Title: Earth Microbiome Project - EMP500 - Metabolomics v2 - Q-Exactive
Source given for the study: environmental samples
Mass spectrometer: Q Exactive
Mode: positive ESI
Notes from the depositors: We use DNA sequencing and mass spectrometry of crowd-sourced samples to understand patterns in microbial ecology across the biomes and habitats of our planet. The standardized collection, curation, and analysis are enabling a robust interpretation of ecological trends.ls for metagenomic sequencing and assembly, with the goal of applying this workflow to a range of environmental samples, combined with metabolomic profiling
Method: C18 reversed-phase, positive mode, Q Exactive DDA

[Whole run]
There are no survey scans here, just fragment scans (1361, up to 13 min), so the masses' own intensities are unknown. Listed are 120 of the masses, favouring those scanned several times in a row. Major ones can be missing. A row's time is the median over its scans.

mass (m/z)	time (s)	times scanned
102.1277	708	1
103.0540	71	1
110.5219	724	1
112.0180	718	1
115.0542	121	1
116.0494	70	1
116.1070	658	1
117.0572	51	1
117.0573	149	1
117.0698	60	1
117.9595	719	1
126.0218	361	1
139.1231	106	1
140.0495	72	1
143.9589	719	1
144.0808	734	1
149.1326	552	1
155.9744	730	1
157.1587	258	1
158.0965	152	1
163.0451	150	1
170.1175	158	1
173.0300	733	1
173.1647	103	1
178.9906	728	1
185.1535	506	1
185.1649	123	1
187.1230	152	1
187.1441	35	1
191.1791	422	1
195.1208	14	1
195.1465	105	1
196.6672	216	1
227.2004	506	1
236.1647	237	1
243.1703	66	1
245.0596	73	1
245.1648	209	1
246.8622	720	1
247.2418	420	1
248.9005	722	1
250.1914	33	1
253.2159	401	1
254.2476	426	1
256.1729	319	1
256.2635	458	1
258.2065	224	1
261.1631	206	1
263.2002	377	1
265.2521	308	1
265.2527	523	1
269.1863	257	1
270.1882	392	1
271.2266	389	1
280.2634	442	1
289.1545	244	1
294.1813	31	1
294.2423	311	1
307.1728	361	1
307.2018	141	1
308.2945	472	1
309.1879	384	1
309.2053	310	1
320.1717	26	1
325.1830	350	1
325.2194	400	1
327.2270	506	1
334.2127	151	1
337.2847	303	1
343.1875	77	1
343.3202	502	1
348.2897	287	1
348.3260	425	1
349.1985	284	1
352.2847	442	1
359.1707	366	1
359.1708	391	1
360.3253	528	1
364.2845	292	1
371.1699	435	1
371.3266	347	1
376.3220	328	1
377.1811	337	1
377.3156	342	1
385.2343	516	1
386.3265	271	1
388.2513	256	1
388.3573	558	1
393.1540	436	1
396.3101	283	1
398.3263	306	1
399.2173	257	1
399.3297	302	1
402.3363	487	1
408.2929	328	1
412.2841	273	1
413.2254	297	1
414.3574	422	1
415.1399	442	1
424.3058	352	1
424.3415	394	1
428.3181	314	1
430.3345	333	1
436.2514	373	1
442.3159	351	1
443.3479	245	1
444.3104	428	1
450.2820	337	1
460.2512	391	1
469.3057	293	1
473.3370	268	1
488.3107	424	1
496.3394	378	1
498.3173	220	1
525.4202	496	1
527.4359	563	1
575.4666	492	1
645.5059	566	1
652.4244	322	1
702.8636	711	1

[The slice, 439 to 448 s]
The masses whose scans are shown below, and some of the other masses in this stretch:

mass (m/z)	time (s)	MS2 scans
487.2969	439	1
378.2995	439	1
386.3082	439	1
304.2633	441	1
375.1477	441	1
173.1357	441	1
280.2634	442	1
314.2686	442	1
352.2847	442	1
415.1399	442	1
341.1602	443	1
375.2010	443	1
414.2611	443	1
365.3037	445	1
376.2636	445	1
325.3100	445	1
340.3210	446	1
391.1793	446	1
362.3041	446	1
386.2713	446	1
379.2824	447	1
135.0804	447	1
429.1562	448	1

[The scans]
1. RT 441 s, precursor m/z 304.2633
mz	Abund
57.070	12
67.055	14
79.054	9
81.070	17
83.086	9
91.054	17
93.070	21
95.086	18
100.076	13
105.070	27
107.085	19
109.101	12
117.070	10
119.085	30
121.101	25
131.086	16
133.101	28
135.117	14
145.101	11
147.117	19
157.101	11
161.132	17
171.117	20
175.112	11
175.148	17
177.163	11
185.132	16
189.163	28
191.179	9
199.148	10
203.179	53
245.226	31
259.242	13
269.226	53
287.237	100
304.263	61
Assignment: Likely formula C20H33NO ([M+H]+, ion C20H34NO+). (p = 0.93).
Peak assignments: 304.263: C20H34NO+ (precursor); 287.237: C20H31O+; 269.226: C20H29+; 259.242: C19H31+; 245.226: C18H29+; 203.179: C15H23+; 191.179: C14H23+; 189.163: C14H21+; 177.163: C13H21+; 175.148: C13H19+; 175.112: C12H15O+; 161.132: C12H17+; 157.101: C12H13+; 147.117: C11H15+; 145.101: C11H13+; 135.117: C10H15+; 133.101: C10H13+; 131.086: C10H11+; 121.101: C9H13+; 119.085: C9H11+; 117.070: C9H9+; 109.101: C8H13+; 107.085: C8H11+; 105.070: C8H9+; 100.076: C5H10NO+; 95.086: C7H11+; 93.070: C7H9+; 91.054: C7H7+; 83.086: C6H11+; 81.070: C6H9+; 79.054: C6H7+; 67.055: C5H7+; 57.070: C4H9+

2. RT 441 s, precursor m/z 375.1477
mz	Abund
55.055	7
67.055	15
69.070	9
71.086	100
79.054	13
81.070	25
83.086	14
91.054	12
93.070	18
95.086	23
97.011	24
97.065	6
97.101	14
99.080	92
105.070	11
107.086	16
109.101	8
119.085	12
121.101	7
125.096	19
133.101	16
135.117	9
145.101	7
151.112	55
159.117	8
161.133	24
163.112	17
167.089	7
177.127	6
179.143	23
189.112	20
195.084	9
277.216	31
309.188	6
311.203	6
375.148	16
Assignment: By mass alone: 163.112 C11H15O+, 161.133 C12H17+, 159.117 C12H15+, 151.112 C10H15O+, 145.101 C11H13+, 135.117 C10H15+, 133.101 C10H13+, 125.096 C8H13O+, 121.101 C9H13+, 119.085 C9H11+, 109.101 C8H13+, 107.086 C8H11+, 105.070 C8H9+, 99.080 C6H11O+, 97.101 C7H13+, 97.065 C6H9O+, 95.086 C7H11+, 93.070 C7H9+, 91.054 C7H7+, 83.086 C6H11+, 81.070 C6H9+, 79.054 C6H7+, 71.086 C5H11+, 69.070 C5H9+, 67.055 C5H7+. Formula candidates: C17H27O7S+ 0.30. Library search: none.

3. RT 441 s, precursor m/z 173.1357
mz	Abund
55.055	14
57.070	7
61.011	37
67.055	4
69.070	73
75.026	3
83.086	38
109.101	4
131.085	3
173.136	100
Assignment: Ion formula C10H21S+; adduct and structure open. (p = 0.99).
Peak assignments: 173.136: C10H21S+ (precursor); 109.101: C8H13+; 83.086: C6H11+; 69.070: C5H9+; 67.055: C5H7+; 61.011: C2H5S+; 57.070: C4H9+; 55.055: C4H7+
Chance of each structure for C10H20S [M+H]+: CCCCCCC=CCSC (in silico) (0.16); none of these (0.84)

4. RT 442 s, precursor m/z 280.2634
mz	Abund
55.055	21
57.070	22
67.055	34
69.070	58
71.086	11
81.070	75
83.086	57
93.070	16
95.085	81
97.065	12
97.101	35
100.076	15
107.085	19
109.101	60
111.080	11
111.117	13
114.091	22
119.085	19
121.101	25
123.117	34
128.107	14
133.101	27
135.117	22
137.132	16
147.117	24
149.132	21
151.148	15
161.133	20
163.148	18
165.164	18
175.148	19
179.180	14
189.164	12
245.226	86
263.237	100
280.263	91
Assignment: Ion formula C18H34NO+; adduct and structure open. (p = 1.00). Class: Fatty Acyls.
Peak assignments: 280.263: C18H34NO+ (precursor); 263.237: C18H31O+; 245.226: C18H29+; 179.180: C13H23+; 165.164: C12H21+; 163.148: C12H19+; 151.148: C11H19+; 149.132: C11H17+; 147.117: C11H15+; 137.132: C10H17+; 135.117: C10H15+; 133.101: C10H13+; 128.107: C7H14NO+; 123.117: C9H15+; 121.101: C9H13+; 119.085: C9H11+; 114.091: C6H12NO+; 111.117: C8H15+; 111.080: C7H11O+; 109.101: C8H13+; 107.085: C8H11+; 100.076: C5H10NO+; 97.101: C7H13+; 97.065: C6H9O+; 95.085: C7H11+; 93.070: C7H9+; 83.086: C6H11+; 81.070: C6H9+; 71.086: C5H11+; 69.070: C5H9+; 67.055: C5H7+; 57.070: C4H9+; 55.055: C4H7+

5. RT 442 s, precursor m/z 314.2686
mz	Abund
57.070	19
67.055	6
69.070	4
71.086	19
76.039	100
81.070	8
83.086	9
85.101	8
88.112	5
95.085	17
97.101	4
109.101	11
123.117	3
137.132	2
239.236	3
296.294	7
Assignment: N-palmitoylglycine, C18H35NO3, [M+H]+, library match (level 2). SMILES CCCCCCCCCCCCCCCC(=O)NCC(=O)O Chain, branch and double-bond positions are not determined. (Carboxylic acids and derivatives).
Peak assignments: 123.117: C9H15+; 109.101: C8H13+; 97.101: C7H13+; 95.085: C7H11+; 85.101: C6H13+; 83.086: C6H11+; 81.070: C6H9+; 76.039: C2H6NO2+; 71.086: C5H11+; 69.070: C5H9+; 67.055: C5H7+; 57.070: C4H9+

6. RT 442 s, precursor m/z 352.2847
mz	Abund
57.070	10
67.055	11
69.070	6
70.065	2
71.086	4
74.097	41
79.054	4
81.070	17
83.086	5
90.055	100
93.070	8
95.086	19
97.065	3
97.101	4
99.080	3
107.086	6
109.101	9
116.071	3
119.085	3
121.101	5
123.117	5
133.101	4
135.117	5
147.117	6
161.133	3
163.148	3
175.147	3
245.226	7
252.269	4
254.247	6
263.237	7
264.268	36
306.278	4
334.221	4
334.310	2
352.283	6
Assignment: Tentative: FA 18:2 amide of alanine (C21H37NO3, [M+H]+).
Peak assignments: 352.283: C21H38NO3+ (precursor); 264.268: C18H34N+; 263.237: C18H31O+; 245.226: C18H29+; 175.147: C13H19+; 163.148: C12H19+; 161.133: C12H17+; 147.117: C11H15+; 135.117: C10H15+; 133.101: C10H13+; 123.117: C9H15+; 121.101: C9H13+; 119.085: C9H11+; 109.101: C8H13+; 107.086: C8H11+; 97.101: C7H13+; 97.065: C6H9O+; 95.086: C7H11+; 93.070: C7H9+; 90.055: C3H8NO2+; 83.086: C6H11+; 81.070: C6H9+; 79.054: C6H7+; 71.086: C5H11+; 69.070: C5H9+; 67.055: C5H7+; 57.070: C4H9+

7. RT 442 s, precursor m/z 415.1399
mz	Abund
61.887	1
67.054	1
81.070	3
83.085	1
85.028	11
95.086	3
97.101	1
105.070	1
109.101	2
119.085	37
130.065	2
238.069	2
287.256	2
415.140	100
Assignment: Formula candidates: C23H19N4O4+ 0.64. If C23H19N4O4+: fragment formulas: 130.065 C9H8N+, 119.085 C9H11+, 95.086 C7H11+, 85.028 C4H5O2+, 81.070 C6H9+. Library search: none.

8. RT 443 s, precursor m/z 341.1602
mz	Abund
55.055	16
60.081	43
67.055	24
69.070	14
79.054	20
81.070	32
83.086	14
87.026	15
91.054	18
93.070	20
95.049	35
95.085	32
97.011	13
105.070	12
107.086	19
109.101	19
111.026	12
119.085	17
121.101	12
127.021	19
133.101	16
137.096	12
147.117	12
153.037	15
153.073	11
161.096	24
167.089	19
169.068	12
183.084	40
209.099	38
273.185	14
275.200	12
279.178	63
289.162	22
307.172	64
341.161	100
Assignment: Precursor loses H2S to 307.172, C6H12O6 to 161.096. By mass alone: 147.117 C11H15+, 137.096 C9H13O+, 133.101 C10H13+, 121.101 C9H13+, 119.085 C9H11+, 109.101 C8H13+, 107.086 C8H11+, 105.070 C8H9+, 95.085 C7H11+, 95.049 C6H7O+, 93.070 C7H9+, 91.054 C7H7+, 83.086 C6H11+, 81.070 C6H9+, 79.054 C6H7+, 69.070 C5H9+, 67.055 C5H7+, 60.081 C3H10N+, 55.055 C4H7+. No confident formula. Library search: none.

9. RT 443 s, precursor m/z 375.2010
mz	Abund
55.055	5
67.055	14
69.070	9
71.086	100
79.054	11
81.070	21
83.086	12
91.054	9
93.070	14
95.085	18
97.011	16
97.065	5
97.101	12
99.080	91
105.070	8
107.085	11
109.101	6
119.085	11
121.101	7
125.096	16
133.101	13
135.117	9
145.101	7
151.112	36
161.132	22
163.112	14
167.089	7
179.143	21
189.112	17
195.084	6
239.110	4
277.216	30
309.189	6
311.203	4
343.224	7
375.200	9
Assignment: Tentative composition C18H31O8+. (p = 0.52).
Peak assignments: 375.200: C18H31O8+ (precursor); 189.112: C9H17O4+; 179.143: C12H19O+; 163.112: C11H15O+; 161.132: C12H17+; 151.112: C10H15O+; 145.101: C11H13+; 135.117: C10H15+; 133.101: C10H13+; 125.096: C8H13O+; 121.101: C9H13+; 119.085: C9H11+; 109.101: C8H13+; 107.085: C8H11+; 105.070: C8H9+; 99.080: C6H11O+; 97.101: C7H13+; 97.065: C6H9O+; 95.085: C7H11+; 93.070: C7H9+; 91.054: C7H7+; 83.086: C6H11+; 81.070: C6H9+; 79.054: C6H7+; 71.086: C5H11+; 69.070: C5H9+; 67.055: C5H7+; 55.055: C4H7+

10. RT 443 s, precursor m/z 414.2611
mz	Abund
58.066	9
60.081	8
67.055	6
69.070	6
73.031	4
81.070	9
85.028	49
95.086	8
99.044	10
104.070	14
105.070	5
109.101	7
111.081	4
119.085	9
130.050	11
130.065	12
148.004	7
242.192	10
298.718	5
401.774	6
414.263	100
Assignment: By mass alone: 130.065 C9H8N+, 130.050 C5H8NO3+, 119.085 C9H11+, 111.081 C7H11O+, 109.101 C8H13+, 104.070 C4H10NO2+, 99.044 C5H7O2+, 95.086 C7H11+, 85.028 C4H5O2+, 81.070 C6H9+, 69.070 C5H9+, 67.055 C5H7+, 60.081 C3H10N+, 58.066 C3H8N+. Formula candidates: C18H41NO7P+ 0.14. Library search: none.

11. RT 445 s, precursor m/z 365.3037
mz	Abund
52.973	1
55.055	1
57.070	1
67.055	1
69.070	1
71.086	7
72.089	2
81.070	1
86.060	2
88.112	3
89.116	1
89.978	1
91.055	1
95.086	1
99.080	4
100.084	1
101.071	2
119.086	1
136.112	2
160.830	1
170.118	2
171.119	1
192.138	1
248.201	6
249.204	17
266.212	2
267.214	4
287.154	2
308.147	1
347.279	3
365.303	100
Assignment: By mass alone: 136.112 C9H14N+, 101.071 C4H9N2O+, 99.080 C6H11O+, 95.086 C7H11+, 91.055 C7H7+, 88.112 C5H14N+, 86.060 C4H8NO+, 81.070 C6H9+, 71.086 C5H11+, 69.070 C5H9+, 67.055 C5H7+, 57.070 C4H9+. No confident formula. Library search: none.

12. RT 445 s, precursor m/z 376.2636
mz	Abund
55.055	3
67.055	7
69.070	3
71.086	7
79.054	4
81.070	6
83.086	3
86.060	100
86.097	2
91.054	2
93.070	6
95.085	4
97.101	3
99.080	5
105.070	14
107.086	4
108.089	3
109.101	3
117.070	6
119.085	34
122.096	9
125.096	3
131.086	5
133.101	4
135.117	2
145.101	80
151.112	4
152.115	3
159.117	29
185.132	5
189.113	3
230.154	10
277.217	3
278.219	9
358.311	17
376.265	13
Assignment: Tentative composition C26H34NO+. (p = 0.58).
Peak assignments: 376.265: C26H34NO+ (precursor); 230.154: C15H20NO+; 185.132: C14H17+; 159.117: C12H15+; 151.112: C10H15O+; 145.101: C11H13+; 131.086: C10H11+; 122.096: C8H12N+; 119.085: C9H11+; 117.070: C9H9+; 105.070: C8H9+; 99.080: C6H11O+; 93.070: C7H9+; 86.060: C4H8NO+; 81.070: C6H9+; 79.054: C6H7+; 71.086: C5H11+; 67.055: C5H7+

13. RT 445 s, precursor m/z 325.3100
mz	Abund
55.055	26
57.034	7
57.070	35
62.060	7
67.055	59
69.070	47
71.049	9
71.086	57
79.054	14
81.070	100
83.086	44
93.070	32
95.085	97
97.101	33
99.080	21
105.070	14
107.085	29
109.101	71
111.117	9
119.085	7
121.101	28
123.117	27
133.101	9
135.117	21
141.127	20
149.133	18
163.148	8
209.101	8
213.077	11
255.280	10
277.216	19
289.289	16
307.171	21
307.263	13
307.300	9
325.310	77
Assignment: Likely the lipid FA 21:1 (C21H40O2, [M+H]+). (p = 0.78).
Peak assignments: 325.310: C21H41O2+ (precursor); 307.300: C21H39O+; 289.289: C21H37+; 163.148: C12H19+; 149.133: C11H17+; 141.127: C9H17O+; 135.117: C10H15+; 133.101: C10H13+; 123.117: C9H15+; 121.101: C9H13+; 119.085: C9H11+; 111.117: C8H15+; 109.101: C8H13+; 107.085: C8H11+; 105.070: C8H9+; 99.080: C6H11O+; 97.101: C7H13+; 95.085: C7H11+; 93.070: C7H9+; 83.086: C6H11+; 81.070: C6H9+; 79.054: C6H7+; 71.086: C5H11+; 71.049: C4H7O+; 69.070: C5H9+; 67.055: C5H7+; 57.070: C4H9+; 57.034: C3H5O+; 55.055: C4H7+

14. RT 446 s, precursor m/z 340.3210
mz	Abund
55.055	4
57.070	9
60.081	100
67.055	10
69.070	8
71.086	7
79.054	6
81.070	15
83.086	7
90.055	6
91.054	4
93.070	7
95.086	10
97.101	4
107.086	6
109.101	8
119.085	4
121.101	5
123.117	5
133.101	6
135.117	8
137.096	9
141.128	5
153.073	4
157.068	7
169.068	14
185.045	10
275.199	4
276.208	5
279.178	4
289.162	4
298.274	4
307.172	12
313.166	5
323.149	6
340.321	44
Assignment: Tentative composition C21H42NO2+. (p = 0.54).
Peak assignments: 340.321: C21H42NO2+ (precursor); 298.274: C18H36NO2+; 141.128: C9H17O+; 137.096: C9H13O+; 135.117: C10H15+; 133.101: C10H13+; 123.117: C9H15+; 121.101: C9H13+; 109.101: C8H13+; 107.086: C8H11+; 97.101: C7H13+; 95.086: C7H11+; 93.070: C7H9+; 91.054: C7H7+; 90.055: C3H8NO2+; 83.086: C6H11+; 81.070: C6H9+; 79.054: C6H7+; 71.086: C5H11+; 69.070: C5H9+; 67.055: C5H7+; 60.081: C3H10N+; 57.070: C4H9+; 55.055: C4H7+

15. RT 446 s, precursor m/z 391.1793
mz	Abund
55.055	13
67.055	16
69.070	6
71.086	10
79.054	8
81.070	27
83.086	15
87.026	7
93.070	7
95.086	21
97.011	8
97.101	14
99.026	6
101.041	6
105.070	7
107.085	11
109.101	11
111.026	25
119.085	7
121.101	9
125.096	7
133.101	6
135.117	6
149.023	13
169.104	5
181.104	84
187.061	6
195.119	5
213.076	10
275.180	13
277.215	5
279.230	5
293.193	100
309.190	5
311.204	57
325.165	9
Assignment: By mass alone: 135.117 C10H15+, 133.101 C10H13+, 125.096 C8H13O+, 121.101 C9H13+, 119.085 C9H11+, 109.101 C8H13+, 107.085 C8H11+, 105.070 C8H9+, 97.101 C7H13+, 95.086 C7H11+, 93.070 C7H9+, 83.086 C6H11+, 81.070 C6H9+, 79.054 C6H7+, 71.086 C5H11+, 69.070 C5H9+, 67.055 C5H7+, 55.055 C4H7+. No confident formula. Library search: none.

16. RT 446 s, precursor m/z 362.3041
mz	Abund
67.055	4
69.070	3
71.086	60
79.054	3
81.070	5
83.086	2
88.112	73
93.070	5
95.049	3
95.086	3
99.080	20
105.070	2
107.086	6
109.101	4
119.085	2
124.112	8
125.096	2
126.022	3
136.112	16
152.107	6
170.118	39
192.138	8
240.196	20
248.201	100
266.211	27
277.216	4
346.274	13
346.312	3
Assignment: Tentative composition C23H40NO2+. A better scan would help confirm this. (p = 0.61).
Peak assignments: 346.274: C22H36NO2+; 266.211: C16H28NO2+; 248.201: C16H26NO+; 240.196: C14H26NO2+; 192.138: C12H18NO+; 170.118: C9H16NO2+; 152.107: C9H14NO+; 136.112: C9H14N+; 124.112: C8H14N+; 107.086: C8H11+; 99.080: C6H11O+; 93.070: C7H9+; 88.112: C5H14N+; 81.070: C6H9+; 71.086: C5H11+

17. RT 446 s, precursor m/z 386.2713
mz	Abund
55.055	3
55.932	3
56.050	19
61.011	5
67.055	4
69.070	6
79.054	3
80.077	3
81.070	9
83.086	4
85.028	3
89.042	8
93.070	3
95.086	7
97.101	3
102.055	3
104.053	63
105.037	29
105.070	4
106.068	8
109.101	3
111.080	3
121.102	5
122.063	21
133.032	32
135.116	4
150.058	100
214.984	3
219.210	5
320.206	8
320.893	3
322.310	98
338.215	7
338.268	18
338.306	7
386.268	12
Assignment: Likely formula C21H39NO3S ([M+H]+, ion C21H40NO3S+). (p = 0.93). Class: Carboxylic acids and derivatives.
Peak assignments: 338.306: C21H40NO2+; 338.268: C20H36NO3+; 338.215: C19H32NO2S+; 322.310: C21H40NO+; 219.210: C16H27+; 150.058: C5H12NO2S+; 133.032: C5H9O2S+; 122.063: C4H12NOS+; 121.102: C9H13+; 106.068: C4H12NS+; 105.070: C8H9+; 105.037: C4H9OS+; 104.053: C4H10NS+; 95.086: C7H11+; 89.042: C4H9S+; 81.070: C6H9+; 69.070: C5H9+; 61.011: C2H5S+; 56.050: C3H6N+

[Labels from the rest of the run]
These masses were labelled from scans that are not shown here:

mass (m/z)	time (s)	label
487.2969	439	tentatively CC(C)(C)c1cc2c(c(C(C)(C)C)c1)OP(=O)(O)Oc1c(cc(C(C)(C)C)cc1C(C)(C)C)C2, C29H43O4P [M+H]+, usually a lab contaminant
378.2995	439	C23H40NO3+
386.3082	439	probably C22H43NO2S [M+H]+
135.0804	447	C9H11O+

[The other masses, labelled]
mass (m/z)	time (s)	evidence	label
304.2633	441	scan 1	probably C20H33NO [M+H]+
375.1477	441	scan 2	unassigned
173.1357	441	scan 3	C10H21S+
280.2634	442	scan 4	C18H34NO+
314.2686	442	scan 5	putatively N-palmitoylglycine or an isomer, C18H35NO3 [M+H]+
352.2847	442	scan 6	tentatively FA 18:2 amide of alanine or an isomer, C21H37NO3 [M+H]+
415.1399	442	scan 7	unassigned
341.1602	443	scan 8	unassigned
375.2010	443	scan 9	tentatively C18H31O8+
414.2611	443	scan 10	unassigned
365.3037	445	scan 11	unassigned
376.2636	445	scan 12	tentatively C26H34NO+
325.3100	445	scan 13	likely FA 21:1, C21H40O2 [M+H]+
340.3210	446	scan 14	tentatively C21H42NO2+
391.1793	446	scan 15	unassigned
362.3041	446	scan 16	tentatively C23H40NO2+
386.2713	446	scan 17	probably C21H39NO3S [M+H]+
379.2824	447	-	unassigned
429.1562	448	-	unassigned